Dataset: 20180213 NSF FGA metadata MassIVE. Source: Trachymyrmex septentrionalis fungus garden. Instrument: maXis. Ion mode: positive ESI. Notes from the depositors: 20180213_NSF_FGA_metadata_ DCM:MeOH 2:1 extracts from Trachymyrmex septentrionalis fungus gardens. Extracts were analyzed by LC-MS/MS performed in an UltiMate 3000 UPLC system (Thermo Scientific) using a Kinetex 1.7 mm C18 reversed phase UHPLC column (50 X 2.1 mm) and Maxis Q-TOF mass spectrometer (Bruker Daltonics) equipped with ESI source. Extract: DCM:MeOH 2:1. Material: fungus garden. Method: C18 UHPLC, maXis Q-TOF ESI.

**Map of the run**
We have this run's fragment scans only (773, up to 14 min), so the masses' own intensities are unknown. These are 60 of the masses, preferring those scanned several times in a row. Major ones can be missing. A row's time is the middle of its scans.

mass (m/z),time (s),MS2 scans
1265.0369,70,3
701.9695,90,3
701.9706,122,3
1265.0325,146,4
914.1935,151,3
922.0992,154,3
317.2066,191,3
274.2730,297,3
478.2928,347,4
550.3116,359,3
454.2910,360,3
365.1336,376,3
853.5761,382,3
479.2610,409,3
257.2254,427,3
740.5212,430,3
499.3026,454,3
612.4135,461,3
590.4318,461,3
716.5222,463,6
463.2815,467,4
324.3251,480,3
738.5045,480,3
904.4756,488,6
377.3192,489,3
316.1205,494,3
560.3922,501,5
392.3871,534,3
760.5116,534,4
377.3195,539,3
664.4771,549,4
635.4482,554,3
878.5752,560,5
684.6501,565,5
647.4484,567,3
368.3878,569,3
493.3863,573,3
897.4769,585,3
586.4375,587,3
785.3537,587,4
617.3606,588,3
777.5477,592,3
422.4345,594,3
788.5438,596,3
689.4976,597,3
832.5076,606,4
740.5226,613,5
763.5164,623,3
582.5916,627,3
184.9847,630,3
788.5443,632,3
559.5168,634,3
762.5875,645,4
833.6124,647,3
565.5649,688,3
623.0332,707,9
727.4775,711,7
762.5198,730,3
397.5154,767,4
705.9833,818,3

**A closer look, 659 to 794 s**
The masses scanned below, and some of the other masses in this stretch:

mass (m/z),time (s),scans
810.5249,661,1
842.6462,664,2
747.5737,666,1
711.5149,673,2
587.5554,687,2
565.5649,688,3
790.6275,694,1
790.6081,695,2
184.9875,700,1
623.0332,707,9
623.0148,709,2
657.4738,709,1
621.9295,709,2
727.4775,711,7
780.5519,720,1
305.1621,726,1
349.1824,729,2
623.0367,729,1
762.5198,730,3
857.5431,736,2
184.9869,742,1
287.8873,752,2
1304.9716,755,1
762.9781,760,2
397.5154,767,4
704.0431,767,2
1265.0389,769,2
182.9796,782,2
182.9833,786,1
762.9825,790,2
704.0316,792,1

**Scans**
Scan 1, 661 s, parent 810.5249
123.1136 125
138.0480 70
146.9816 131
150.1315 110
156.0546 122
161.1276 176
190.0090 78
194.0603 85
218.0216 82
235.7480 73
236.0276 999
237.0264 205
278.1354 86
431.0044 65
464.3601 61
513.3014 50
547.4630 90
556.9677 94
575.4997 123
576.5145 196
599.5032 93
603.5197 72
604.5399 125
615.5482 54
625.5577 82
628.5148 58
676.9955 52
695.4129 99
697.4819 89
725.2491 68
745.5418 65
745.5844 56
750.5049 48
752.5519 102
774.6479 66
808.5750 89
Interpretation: Best ion formula, uncertain: C42H78NNaO10P+.
Annotated peaks: 146.9816 C2H5NaO4P+ | 194.0603 C13H8NO+ | 236.0276 C5H12NNaO6P+ | 278.1354 C13H21NNaO4+ | 615.5482 C37H76O4P+ | 745.5418 C41H78O9P+

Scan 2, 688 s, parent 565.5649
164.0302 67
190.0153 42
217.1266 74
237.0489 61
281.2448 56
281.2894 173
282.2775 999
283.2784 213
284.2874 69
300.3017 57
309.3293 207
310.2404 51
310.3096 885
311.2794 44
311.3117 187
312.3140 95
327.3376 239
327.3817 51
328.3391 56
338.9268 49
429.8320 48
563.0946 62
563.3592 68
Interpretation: Likely N-[2-(hexadecanoylamino)ethyl]octadecanamide, CCCCCCCCCCCCCCCCCC(=O)NCCNC(=O)CCCCCCCCCCCCCCC or a close isomer (C36H72N2O2, [M+H]+). Likely class: Fatty Acyls. This scan alone may not settle the call.
Annotated peaks: 281.2448 C18H33O2+ | 282.2775 C18H36NO+ | 310.3096 C20H40NO+ | 327.3376 C20H43N2O+

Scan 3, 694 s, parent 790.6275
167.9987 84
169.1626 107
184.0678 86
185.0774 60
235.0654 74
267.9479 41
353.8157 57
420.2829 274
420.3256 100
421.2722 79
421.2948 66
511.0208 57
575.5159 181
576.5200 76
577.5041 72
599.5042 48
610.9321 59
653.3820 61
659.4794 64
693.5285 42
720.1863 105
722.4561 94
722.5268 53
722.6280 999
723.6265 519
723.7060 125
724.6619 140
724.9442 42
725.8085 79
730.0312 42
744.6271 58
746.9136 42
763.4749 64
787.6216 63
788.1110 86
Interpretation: Best ion formula, uncertain: C44H89NO8P+.

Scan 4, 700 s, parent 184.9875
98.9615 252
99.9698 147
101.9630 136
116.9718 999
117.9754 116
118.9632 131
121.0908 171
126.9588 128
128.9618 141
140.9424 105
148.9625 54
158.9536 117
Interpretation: Reads as inorganic or metal-containing ion. This scan alone may not settle the call.

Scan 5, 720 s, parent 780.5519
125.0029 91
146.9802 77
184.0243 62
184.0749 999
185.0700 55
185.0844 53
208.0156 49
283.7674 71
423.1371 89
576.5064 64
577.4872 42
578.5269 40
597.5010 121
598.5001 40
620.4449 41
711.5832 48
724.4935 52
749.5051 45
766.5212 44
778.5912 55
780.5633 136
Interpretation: Likely formula C44H78NO8P ([M+H]+, ion C44H79NO8P+).
Annotated peaks: 184.0243 C7H6NO5+ | 184.0749 C12H10NO+ | 208.0156 C9H7NO3P+ | 576.5064 C33H71NO4P+ | 620.4449 C36H63NO5P+ | 724.4935 C40H71NO8P+ | 749.5051 C43H74O8P+

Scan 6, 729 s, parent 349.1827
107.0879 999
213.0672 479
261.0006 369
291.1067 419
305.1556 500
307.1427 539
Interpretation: Best ion formula, uncertain: C18H23F2N4O+. This scan alone may not settle the call.

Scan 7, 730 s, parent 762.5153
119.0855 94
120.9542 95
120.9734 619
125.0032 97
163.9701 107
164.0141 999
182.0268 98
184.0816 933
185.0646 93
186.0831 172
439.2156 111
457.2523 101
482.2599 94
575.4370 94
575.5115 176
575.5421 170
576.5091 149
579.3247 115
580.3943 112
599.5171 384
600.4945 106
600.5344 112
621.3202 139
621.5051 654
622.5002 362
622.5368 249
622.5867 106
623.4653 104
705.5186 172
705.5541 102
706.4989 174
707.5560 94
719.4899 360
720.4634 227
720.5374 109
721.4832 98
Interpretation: Losses from the precursor: C3H6 to 720.4634. Low-mass fragments fit 119.0855 C9H11+.

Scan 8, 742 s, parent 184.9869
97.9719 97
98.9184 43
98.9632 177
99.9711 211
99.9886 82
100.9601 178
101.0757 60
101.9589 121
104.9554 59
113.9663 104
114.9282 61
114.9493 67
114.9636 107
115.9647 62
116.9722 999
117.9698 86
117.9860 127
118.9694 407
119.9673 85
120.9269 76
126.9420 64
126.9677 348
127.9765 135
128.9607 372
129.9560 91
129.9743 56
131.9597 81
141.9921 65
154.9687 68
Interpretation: Reads as inorganic or metal-containing ion. This scan alone may not settle the call.

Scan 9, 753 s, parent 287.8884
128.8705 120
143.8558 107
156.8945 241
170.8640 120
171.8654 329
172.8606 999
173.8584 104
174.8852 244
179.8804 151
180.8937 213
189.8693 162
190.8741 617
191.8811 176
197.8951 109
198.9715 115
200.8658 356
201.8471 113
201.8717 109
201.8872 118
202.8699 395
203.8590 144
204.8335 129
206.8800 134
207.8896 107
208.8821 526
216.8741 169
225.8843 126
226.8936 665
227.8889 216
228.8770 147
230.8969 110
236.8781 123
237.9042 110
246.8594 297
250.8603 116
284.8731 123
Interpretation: Best ion formula, uncertain: C4H5Cl2KNO5S+. This scan alone may not settle the call. Some main peaks are unassigned, so the spectrum may be mixed.

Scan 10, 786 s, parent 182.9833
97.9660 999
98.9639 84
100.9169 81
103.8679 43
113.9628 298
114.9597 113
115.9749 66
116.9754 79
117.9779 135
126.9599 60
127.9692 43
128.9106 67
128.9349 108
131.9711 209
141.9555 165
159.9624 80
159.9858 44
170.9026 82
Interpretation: Reads as inorganic or metal-containing ion. This scan alone may not settle the call.

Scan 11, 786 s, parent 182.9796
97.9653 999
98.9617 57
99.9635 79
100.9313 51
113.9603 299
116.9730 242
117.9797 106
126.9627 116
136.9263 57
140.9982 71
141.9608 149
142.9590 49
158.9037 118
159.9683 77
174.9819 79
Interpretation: Reads as inorganic or metal-containing ion. This scan alone may not settle the call.

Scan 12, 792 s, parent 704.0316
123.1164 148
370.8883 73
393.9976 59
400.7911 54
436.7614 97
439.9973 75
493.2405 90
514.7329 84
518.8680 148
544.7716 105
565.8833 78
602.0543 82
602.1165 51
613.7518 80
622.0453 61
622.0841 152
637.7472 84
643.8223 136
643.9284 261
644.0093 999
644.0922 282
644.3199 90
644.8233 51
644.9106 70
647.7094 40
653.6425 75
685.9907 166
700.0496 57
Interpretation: Tentative formulas, best first: C18H21ClF2N3O22+ 1.00. The first would be C18H20ClF2N3O22 as [M+H]+. Assuming C18H21ClF2N3O22+: peaks explained: 622.0453 C17H18F2N3O20+, 565.8833 C8H3ClF2N3O22+, 123.1164 C9H15+. Losses from the precursor: C2H4O2 to 644.0093.

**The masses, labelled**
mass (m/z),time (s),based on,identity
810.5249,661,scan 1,tentatively C42H78NNaO10P+
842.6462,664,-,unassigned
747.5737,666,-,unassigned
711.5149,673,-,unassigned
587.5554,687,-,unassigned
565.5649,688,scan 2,"likely N-[2-(hexadecanoylamino)ethyl]octadecanamide or an isomer, C36H72N2O2 [M+H]+, usually a lab contaminant"
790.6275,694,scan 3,tentatively C44H89NO8P+
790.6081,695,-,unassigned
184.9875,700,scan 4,probably an inorganic or metal-containing ion
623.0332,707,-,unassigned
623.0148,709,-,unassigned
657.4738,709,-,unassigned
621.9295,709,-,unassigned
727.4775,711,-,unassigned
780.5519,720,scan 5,probably C44H78NO8P [M+H]+
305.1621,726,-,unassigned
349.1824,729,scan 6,tentatively C18H23F2N4O+
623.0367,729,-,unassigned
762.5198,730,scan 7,unassigned
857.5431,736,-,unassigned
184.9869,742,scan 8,probably an inorganic or metal-containing ion
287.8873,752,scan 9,tentatively C4H5Cl2KNO5S+ (the spectrum may be mixed)
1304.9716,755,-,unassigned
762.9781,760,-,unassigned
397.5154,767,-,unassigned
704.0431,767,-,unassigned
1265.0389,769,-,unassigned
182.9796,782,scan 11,probably an inorganic or metal-containing ion
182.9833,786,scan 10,probably an inorganic or metal-containing ion
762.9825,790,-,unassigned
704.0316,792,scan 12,unassigned